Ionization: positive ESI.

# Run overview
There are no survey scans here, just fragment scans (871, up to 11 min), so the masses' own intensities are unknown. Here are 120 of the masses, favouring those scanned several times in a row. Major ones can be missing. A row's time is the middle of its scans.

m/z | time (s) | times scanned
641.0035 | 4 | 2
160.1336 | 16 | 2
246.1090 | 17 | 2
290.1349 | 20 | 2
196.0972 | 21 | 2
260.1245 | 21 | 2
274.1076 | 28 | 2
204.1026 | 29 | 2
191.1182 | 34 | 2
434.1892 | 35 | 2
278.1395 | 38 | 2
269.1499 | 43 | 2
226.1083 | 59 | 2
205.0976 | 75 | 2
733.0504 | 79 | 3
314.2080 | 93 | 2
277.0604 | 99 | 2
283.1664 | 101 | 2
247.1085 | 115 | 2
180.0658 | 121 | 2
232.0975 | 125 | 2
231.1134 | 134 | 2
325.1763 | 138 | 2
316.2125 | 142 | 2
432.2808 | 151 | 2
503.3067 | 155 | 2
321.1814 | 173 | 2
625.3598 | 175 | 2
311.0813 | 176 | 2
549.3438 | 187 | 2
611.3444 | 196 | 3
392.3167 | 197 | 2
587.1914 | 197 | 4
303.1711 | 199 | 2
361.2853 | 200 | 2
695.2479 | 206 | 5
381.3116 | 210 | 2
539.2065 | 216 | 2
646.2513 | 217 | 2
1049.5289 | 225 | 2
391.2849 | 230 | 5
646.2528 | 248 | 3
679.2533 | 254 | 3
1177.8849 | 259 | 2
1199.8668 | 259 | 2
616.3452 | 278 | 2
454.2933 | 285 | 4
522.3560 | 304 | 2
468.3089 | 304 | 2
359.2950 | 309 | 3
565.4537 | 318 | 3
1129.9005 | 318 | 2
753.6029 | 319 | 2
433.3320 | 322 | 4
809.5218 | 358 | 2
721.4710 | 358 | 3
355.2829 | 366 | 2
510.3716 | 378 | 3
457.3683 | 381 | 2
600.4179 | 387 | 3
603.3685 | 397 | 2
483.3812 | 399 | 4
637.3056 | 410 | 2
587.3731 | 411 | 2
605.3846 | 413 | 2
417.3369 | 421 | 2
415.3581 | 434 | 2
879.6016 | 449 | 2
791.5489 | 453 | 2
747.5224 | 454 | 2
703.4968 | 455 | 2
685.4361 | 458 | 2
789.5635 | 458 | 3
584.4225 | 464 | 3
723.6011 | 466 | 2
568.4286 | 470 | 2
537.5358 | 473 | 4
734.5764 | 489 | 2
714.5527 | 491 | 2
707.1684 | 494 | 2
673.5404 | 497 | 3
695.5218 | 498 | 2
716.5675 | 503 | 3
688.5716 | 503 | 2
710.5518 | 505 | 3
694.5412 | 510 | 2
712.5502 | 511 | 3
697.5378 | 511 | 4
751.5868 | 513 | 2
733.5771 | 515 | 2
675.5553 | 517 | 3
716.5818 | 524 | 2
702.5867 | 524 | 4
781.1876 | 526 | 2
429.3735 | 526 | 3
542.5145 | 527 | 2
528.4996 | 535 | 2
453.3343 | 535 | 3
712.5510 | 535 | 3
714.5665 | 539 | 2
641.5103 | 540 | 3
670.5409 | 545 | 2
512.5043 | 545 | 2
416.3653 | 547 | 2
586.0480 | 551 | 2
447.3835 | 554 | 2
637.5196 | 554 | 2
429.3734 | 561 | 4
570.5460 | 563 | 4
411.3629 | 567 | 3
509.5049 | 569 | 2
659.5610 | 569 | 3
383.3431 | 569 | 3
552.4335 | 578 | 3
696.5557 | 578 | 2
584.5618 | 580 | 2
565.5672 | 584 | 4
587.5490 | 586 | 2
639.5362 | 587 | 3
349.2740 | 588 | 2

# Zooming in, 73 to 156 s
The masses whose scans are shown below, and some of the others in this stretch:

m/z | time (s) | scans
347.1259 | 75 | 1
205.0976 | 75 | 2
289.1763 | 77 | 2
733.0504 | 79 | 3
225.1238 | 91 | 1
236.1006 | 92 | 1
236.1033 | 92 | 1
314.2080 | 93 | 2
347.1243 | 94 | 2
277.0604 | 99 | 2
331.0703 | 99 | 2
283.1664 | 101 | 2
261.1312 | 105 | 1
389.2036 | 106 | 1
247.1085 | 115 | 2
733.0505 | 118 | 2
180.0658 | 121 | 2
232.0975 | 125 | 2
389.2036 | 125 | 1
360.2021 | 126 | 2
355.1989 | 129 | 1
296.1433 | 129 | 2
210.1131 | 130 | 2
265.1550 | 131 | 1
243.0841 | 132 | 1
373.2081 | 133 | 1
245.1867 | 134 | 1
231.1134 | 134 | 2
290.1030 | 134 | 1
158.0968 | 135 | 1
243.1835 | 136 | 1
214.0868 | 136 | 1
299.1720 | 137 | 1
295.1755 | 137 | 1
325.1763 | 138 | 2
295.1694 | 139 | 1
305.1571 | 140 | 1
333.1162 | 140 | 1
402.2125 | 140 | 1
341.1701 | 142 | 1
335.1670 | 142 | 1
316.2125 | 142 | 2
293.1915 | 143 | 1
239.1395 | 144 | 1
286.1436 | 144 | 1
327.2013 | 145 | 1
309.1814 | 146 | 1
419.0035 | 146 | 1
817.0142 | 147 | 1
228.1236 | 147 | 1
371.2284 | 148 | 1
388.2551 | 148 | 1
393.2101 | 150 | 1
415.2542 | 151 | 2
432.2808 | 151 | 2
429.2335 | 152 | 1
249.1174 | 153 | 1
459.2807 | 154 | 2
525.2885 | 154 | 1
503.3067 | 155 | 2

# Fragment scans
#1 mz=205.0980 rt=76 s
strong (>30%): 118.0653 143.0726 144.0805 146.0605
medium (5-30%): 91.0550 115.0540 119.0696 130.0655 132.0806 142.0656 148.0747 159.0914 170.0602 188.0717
Level 2: Tryptophan | C11H12N2O2 | [M+H]+ | c1[nH]c2ccccc2c1CC(N)C(=O)O.
Peaks: 91.0550: C7H7+ | 115.0540: C9H7+ | 118.0653: C8H8N+ (*c1c[nH]c2ccccc12) | 130.0655: C9H8N+ indolylmethyl (quinolinium) | 132.0806: C9H10N+ (*Cc1c[nH]c2ccccc12) | 142.0656: C10H8N+ | 143.0726: C10H9N+• | 144.0805: C10H10N+ | 146.0605: C9H8NO+ | 159.0914: C10H11N2+ tryptophan immonium | 170.0602: C11H8NO+ | 188.0717: C11H10NO2+

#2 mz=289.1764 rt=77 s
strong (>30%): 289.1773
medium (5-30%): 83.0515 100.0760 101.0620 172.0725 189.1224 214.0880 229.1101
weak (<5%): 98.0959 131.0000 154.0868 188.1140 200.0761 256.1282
The ion is C13H25N2O5+. This scan alone may not settle the call.

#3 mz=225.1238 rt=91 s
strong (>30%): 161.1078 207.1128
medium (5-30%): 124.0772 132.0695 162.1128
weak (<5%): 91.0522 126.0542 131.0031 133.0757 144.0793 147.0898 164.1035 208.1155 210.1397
Likely formula C11H16N2O3 ([M+H]+, ion C11H17N2O3+).
Peaks: 161.1078: C10H13N2+ | 207.1128: C11H15N2O2+

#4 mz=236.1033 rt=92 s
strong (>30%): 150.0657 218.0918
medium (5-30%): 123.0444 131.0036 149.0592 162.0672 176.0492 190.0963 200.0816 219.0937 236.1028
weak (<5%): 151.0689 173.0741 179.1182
Best ion formula, uncertain: C11H14N3O3+. This spectrum alone may not be enough to confirm it.

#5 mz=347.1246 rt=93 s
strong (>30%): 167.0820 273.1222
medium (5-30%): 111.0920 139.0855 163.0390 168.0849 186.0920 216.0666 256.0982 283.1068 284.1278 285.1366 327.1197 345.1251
Likely formula C17H18N2O6 ([M+H]+, ion C17H19N2O6+).
Peaks: 111.0920: C6H11N2+ | 163.0390: C9H7O3+ | 167.0820: C8H11N2O2+ | 186.0920: C12H12NO+ | 216.0666: C12H10NO3+ | 256.0982: C15H14NO3+

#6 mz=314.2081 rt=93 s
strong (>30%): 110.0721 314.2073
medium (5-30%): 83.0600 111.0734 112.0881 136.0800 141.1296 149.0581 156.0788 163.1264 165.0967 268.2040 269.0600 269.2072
The ion is C15H28N3O4+. This scan alone may not settle the call.
Peaks: 83.0600: C4H7N2+ | 110.0721: C5H8N3+ | 112.0881: C5H10N3+ | 149.0581: C7H7N3O+• | 268.2040: C14H26N3O2+ | 314.2073: C15H28N3O4+ precursor

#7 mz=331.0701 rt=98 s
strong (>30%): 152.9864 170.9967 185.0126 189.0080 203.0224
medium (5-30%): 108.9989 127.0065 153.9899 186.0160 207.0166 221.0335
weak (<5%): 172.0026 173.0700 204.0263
Reads as metal adduct ion.

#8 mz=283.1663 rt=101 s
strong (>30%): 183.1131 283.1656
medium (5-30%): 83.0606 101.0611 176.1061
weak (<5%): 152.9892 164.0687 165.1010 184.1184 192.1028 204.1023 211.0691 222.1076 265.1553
Candidate ion formulas, none certain: C14H23N2O4+, score 0.59. Top candidate: [M+H]+ of C14H22N2O4. Under C14H23N2O4+: assigned ions: 265.1553 C14H21N2O3+, 204.1023 C12H14NO2+, 192.1028 C11H14NO2+, 183.1131 C9H15N2O2+, 83.0606 C4H7N2+. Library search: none.

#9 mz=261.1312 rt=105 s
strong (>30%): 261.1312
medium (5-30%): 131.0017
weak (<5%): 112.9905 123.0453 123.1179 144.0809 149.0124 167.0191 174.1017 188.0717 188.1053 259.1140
By mass alone: 123.1179 C9H15+. No confident formula. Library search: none.

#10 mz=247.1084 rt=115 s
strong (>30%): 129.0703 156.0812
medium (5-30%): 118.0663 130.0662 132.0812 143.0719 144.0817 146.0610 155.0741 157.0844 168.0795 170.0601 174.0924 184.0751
Likely formula C13H14N2O3 ([M+H]+, ion C13H15N2O3+).
Peaks: 118.0663: C8H8N+ | 129.0703: C10H9+ | 130.0662: C9H8N+ | 132.0812: C9H10N+ | 144.0817: C10H10N+ | 146.0610: C9H8NO+ | 156.0812: C11H10N+ | 170.0601: C11H8NO+ | 174.0924: C11H12NO+
Ranked candidates for C13H14N2O3 [M+H]+: O=C(O)C1Cc2c([nH]c3ccccc23)C(CO)N1 38% | 3-(2-acetyl-1H-indol-3-yl)-2-aminopropanoic acid, CC(=O)c1[nH]c2ccccc2c1CC(N)C(=O)O 4% | 3-(3-acetylindol-3-yl)-2-aminopropanoic acid, CC(=O)C1(CC(N)C(=O)O)C=Nc2ccccc21 3% | other 55%

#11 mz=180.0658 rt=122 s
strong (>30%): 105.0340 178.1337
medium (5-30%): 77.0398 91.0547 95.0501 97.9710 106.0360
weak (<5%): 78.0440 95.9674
The ion is C9H10NO3+. This scan alone may not settle the call.
Peaks: 77.0398: C6H5+ | 91.0547: C7H7+ | 95.0501: C6H7O+ | 105.0340: C7H5O+

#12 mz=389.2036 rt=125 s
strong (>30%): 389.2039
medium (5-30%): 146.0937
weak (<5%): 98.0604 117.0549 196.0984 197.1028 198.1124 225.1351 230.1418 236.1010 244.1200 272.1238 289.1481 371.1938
Losses from the precursor: H2O to 371.1938. By mass alone: 117.0549 C5H9O3+, 98.0604 C5H8NO+. Candidate ion formulas, none certain: C16H29N4O7+, score 0.22. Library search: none.

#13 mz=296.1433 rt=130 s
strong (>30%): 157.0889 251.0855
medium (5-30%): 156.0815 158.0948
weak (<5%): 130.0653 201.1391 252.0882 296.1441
sumatriptan, C14H21N3O2S, [M+H]+, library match (level 2). SMILES CNS(=O)(=O)Cc1ccc2[nH]cc(CCN(C)C)c2c1. Belongs to Organoheterocyclic compounds > Indoles and derivatives.
Peaks: 130.0653: C9H8N+ indolylmethyl (quinolinium) | 156.0815: C11H10N+ | 157.0889: C11H11N+• | 201.1391: C13H17N2+ (*Cc1ccc2[nH]cc(CCN(C)C)c2c1) | 251.0855: C12H15N2O2S+ | 296.1441: C14H22N3O2S+ precursor

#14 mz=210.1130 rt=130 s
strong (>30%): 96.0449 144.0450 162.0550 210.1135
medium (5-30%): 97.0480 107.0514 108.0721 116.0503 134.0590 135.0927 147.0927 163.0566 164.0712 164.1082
The ion is C11H16NO3+.
Peaks: 96.0449: C5H6NO+ | 116.0503: C8H6N+ | 144.0450: C9H6NO+ | 162.0550: C9H8NO2+ | 164.0712: C9H10NO2+ | 164.1082: C10H14NO+ | 210.1135: C11H16NO3+ precursor

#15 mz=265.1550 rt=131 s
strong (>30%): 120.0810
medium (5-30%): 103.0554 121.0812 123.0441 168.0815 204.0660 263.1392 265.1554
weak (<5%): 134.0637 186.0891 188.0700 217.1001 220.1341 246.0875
Likely formula C14H20N2O3 ([M+H]+, ion C14H21N2O3+). Class: Carboxylic acids and derivatives.
Peaks: 103.0554: C8H7+ | 120.0810: C8H10N+ | 123.0441: C7H7O2+ | 168.0815: C12H10N+ | 220.1341: C13H18NO2+ | 265.1554: C14H21N2O3+ precursor

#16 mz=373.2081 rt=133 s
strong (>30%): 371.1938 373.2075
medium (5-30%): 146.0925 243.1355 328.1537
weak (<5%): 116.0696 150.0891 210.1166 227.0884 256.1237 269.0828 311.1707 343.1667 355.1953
By mass alone: 146.0925 C5H12N3O2+. Candidate ion formulas, none certain: C16H29N4O6+, score 0.13. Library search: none.

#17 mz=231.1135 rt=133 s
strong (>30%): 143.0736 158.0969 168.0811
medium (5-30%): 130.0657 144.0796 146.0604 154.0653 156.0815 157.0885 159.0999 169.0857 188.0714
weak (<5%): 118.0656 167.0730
Neutral formula C13H14N2O2 ([M+H]+); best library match Tetrahydroharman-3-carboxylic acid, SMILES CC1NC(C(=O)O)Cc2c1[nH]c1ccccc21. Class: Alkaloids and derivatives / Harmala alkaloids.
Peaks: 118.0656: C8H8N+ | 130.0657: C9H8N+ indolylmethyl (quinolinium) | 143.0736: C10H9N+• | 146.0604: C9H8NO+ | 154.0653: C11H8N+ | 156.0815: C11H10N+ | 158.0969: C11H12N+ | 168.0811: C12H10N+ | 188.0714: C11H10NO2+

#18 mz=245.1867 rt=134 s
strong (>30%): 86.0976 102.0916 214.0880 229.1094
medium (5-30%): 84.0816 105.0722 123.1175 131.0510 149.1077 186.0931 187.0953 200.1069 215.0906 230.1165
The ion is C12H25N2O3+. This scan alone may not settle the call. Much of the strong signal is not assigned to this ion.

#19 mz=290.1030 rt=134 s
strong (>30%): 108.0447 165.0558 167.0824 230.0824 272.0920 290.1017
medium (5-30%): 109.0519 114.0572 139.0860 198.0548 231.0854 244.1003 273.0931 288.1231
The ion is C15H16NO5+.
Peaks: 108.0447: C6H6NO+ | 109.0519: C6H7NO+• | 165.0558: C9H9O3+ | 198.0548: C12H8NO2+ | 230.0824: C13H12NO3+ | 272.0920: C15H14NO4+ | 290.1017: C15H16NO5+ precursor

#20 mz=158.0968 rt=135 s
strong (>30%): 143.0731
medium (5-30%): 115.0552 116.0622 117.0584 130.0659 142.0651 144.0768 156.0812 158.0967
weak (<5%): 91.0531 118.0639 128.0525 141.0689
The ion is C11H12N+. Possibly formed in the source.
Peaks: 115.0552: C9H7+ | 117.0584: C8H7N+• | 130.0659: C9H8N+ | 142.0651: C10H8N+ | 143.0731: C10H9N+• | 158.0967: C11H12N+ precursor

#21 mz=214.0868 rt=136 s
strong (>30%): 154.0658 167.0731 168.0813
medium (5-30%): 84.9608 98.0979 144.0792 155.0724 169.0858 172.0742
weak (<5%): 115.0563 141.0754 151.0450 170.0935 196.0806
Elutes with scan 17, and together they fit one molecule, C13H14N2O2, as [M+H]+ there and [M+H-NH3]+ here. The ion is then C13H12NO2+.
Peaks: 154.0658: C11H8N+ | 167.0731: C12H9N+• | 168.0813: C12H10N+

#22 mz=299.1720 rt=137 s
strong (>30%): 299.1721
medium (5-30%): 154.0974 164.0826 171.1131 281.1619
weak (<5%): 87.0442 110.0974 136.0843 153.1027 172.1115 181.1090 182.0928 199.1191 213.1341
Best formula C13H22N4O4 as [M+H]+; not identified further.
Peaks: 87.0442: C4H7O2+ | 110.0974: C7H12N+ | 153.1027: C8H13N2O+ | 154.0974: C7H12N3O+ | 164.0826: C8H10N3O+ | 171.1131: C8H15N2O2+ | 181.1090: C8H13N4O+ | 182.0928: C8H12N3O2+ | 199.1191: C8H15N4O2+ | 281.1619: C13H21N4O3+ | 299.1721: C13H23N4O4+ precursor

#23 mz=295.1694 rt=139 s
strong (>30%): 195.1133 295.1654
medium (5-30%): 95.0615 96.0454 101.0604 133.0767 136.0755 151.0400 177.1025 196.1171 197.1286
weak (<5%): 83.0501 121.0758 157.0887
Candidate ion formulas, none certain: C12H27N2O4S+, score 0.75. Top candidate: [M+H]+ of C12H26N2O4S. Under C12H27N2O4S+: fragment formulas: 197.1286 C10H17N2O2+, 195.1133 C10H15N2O2+, 177.1025 C10H13N2O+, 151.0400 C8H7O3+, 136.0755 C8H10NO+, 133.0767 C8H9N2+, 121.0758 C7H9N2+, 101.0604 C5H9O2+, 96.0454 C5H6NO+, 95.0615 C5H7N2+, 83.0501 C5H7O+. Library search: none.

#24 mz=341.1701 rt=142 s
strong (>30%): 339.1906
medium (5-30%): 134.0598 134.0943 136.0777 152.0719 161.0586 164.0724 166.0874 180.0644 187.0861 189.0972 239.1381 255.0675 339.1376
By mass alone: 166.0874 C9H12NO2+. No confident formula. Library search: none.

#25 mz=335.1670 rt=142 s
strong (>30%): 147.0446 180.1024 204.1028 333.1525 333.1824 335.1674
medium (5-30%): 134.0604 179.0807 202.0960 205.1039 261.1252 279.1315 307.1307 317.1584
No confident formula. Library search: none.

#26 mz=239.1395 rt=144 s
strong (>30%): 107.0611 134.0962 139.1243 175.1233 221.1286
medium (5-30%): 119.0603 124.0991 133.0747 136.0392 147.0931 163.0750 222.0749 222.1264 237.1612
The ion is C12H19N2O3+.
Peaks: 107.0611: C6H7N2+ | 119.0603: C7H7N2+ | 134.0962: C9H12N+ | 136.0392: C7H6NO2+ | 139.1243: C8H15N2+ | 147.0931: C9H11N2+ | 163.0750: C10H11O2+ | 175.1233: C11H15N2+ | 221.1286: C12H17N2O2+

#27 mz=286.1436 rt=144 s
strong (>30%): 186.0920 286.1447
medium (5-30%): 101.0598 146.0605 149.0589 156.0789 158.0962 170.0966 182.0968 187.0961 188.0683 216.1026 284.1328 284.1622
Best ion formula, uncertain: C17H20NO3+.
Peaks: 101.0598: C5H9O2+ | 146.0605: C9H8NO+ | 158.0962: C11H12N+ | 170.0966: C12H12N+ | 182.0968: C13H12N+ | 186.0920: C12H12NO+ | 216.1026: C13H14NO2+ | 286.1447: C17H20NO3+ precursor

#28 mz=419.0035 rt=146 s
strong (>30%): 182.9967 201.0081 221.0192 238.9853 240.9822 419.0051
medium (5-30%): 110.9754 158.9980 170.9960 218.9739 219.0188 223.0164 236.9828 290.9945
The ion is C12H19Cl3NaO8+. Class: Organooxygen compounds.
Peaks: 221.0192: C6H11ClNaO5+ | 223.0164: C11H8ClO3+ | 238.9853: C6H10Cl2NaO4+ | 240.9822: C11H7Cl2O2+ | 419.0051: C12H19Cl3NaO8+ precursor

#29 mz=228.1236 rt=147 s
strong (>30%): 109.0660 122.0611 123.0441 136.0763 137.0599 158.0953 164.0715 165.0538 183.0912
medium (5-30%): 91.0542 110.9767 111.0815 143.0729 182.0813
Best ion formula, uncertain: C11H18NO4+.
Peaks: 91.0542: C7H7+ | 109.0660: C7H9O+ | 111.0815: C7H11O+ | 123.0441: C7H7O2+ | 137.0599: C8H9O2+ | 164.0715: C9H10NO2+ | 182.0813: C9H12NO3+

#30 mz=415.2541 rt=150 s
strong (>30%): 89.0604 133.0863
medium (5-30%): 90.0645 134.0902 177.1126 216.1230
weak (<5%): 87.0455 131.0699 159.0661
[M+H]+ of C18H38O10. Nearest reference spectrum Nonaethylene glycol, OCCOCCOCCOCCOCCOCCOCCOCCOCCO; the fit is partial, so an isomer is as likely. Compound class: Organic oxygen compounds > Organooxygen compounds.
Peaks: 89.0604: C4H9O2+ | 131.0699: C6H11O3+ | 133.0863: C6H13O3+ | 177.1126: C8H17O4+

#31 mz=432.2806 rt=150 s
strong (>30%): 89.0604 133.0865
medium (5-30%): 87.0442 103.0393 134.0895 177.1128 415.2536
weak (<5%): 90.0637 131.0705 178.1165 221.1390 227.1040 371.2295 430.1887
Elutes with scan 30, and together they fit one molecule, C18H38O10, as [M+H]+ there and [M+NH4]+ here. [M+NH4]+ of C18H38O10, probably Nonaethylene glycol, OCCOCCOCCOCCOCCOCCOCCOCCOCCO. Class: Organooxygen compounds.
Peaks: 87.0442: C4H7O2+ | 89.0604: C4H9O2+ (*CCOCCO) | 103.0393: C4H7O3+ | 131.0705: C6H11O3+ | 133.0865: C6H13O3+ (*CCOCCOCCO) | 177.1128: C8H17O4+ (*CCOCCOCCOCCO) | 371.2295: C16H35O9+ (*OCCOCCOCCOCCOCCOCCOCCOCCO) | 415.2536: C18H39O10+
Ranked candidates for C18H38O10 [M+NH4]+: Nonaethylene glycol, OCCOCCOCCOCCOCCOCCOCCOCCOCCO 87% | other 13%

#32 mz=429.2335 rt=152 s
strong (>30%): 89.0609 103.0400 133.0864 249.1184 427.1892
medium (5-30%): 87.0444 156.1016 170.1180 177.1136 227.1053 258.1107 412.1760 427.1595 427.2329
Best ion formula, uncertain: C18H37O11+.

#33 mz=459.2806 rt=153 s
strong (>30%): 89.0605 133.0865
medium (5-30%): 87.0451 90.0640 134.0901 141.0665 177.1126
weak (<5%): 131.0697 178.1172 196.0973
Tentative: decaethylene glycol (C20H42O11, [M+H]+), OCCOCCOCCOCCOCCOCCOCCOCCOCCOCCO, or a close isomer.
Peaks: 87.0451: C4H7O2+ | 89.0605: C4H9O2+ | 133.0865: C6H13O3+ | 177.1126: C8H17O4+

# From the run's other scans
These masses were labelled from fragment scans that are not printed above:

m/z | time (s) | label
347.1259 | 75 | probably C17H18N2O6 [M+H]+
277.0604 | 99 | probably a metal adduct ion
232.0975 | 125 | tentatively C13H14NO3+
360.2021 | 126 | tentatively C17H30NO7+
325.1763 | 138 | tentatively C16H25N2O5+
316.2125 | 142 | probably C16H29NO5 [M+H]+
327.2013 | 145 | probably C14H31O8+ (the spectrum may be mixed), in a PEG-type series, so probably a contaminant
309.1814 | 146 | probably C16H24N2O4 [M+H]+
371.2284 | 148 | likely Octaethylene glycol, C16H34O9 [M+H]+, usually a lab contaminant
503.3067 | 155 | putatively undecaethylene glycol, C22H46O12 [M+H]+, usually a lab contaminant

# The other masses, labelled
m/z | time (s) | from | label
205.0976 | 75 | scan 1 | putatively Tryptophan, C11H12N2O2 [M+H]+
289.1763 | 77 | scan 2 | probably C13H25N2O5+
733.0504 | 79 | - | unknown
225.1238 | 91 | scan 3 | probably C11H16N2O3 [M+H]+
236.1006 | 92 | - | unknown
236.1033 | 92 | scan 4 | tentatively C11H14N3O3+
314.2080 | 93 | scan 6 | probably C15H28N3O4+
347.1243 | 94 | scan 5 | probably C17H18N2O6 [M+H]+
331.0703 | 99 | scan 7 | probably a metal adduct ion
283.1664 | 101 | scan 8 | unknown
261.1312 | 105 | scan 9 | unknown
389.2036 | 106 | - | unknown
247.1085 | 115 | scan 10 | probably C13H14N2O3 [M+H]+
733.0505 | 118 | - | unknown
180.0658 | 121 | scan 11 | probably C9H10NO3+
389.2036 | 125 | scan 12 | unknown
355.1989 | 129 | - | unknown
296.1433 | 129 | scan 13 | putatively sumatriptan, C14H21N3O2S [M+H]+
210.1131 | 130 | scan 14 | C11H16NO3+
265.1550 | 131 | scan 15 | probably C14H20N2O3 [M+H]+
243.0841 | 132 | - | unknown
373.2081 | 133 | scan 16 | unknown
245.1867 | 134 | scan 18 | probably C12H25N2O3+ (the spectrum may be mixed)
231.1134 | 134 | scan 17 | putatively Tetrahydroharman-3-carboxylic acid, C13H14N2O2 [M+H]+
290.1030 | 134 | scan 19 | C15H16NO5+
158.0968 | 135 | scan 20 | C11H12N+
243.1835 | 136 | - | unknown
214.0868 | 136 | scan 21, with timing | probably [M+H-NH3]+ of the molecule that gives 231.1134 (putatively Tetrahydroharman-3-carboxylic acid)
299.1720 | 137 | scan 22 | probably C13H22N4O4 [M+H]+
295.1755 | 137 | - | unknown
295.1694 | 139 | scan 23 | unknown
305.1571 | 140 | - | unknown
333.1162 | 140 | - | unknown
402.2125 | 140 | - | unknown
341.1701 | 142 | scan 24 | unknown
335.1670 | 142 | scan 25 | unknown
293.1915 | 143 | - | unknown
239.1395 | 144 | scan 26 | C12H19N2O3+
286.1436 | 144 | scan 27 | tentatively C17H20NO3+
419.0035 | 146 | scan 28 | C12H19Cl3NaO8+
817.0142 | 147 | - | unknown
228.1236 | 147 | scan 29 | tentatively C11H18NO4+
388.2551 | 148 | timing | probably [M+NH4]+ of the molecule that gives 371.2284 (likely Octaethylene glycol), usually a lab contaminant
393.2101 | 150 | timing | probably [M+Na]+ of the molecule that gives 371.2284 (likely Octaethylene glycol), usually a lab contaminant
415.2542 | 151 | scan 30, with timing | probably [M+H]+ of the molecule that gives 432.2808 (likely Nonaethylene glycol), usually a lab contaminant
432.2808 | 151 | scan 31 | likely Nonaethylene glycol, C18H38O10 [M+NH4]+, usually a lab contaminant
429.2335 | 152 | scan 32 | tentatively C18H37O11+
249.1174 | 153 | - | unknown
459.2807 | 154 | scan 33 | tentatively decaethylene glycol or an isomer, C20H42O11 [M+H]+, usually a lab contaminant
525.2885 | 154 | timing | probably [M+Na]+ of the molecule that gives 503.3067 (putatively undecaethylene glycol), usually a lab contaminant

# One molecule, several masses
- At 134 s, 2 masses probably come from one molecule, putatively Tetrahydroharman-3-carboxylic acid (C13H14N2O2): 231.1134 [M+H]+ and 214.0868 [M+H-NH3]+.
- At 148 s, 3 masses probably come from one molecule, likely Octaethylene glycol (C16H34O9), usually a lab contaminant: 371.2284 [M+H]+, 393.2101 [M+Na]+ and 388.2551 [M+NH4]+.
- At 151 s, 2 masses probably come from one molecule, likely Nonaethylene glycol (C18H38O10), usually a lab contaminant: 432.2808 [M+NH4]+ and 415.2542 [M+H]+.
- At 155 s, 2 masses probably come from one molecule, putatively undecaethylene glycol (C22H46O12), usually a lab contaminant: 503.3067 [M+H]+ and 525.2885 [M+Na]+.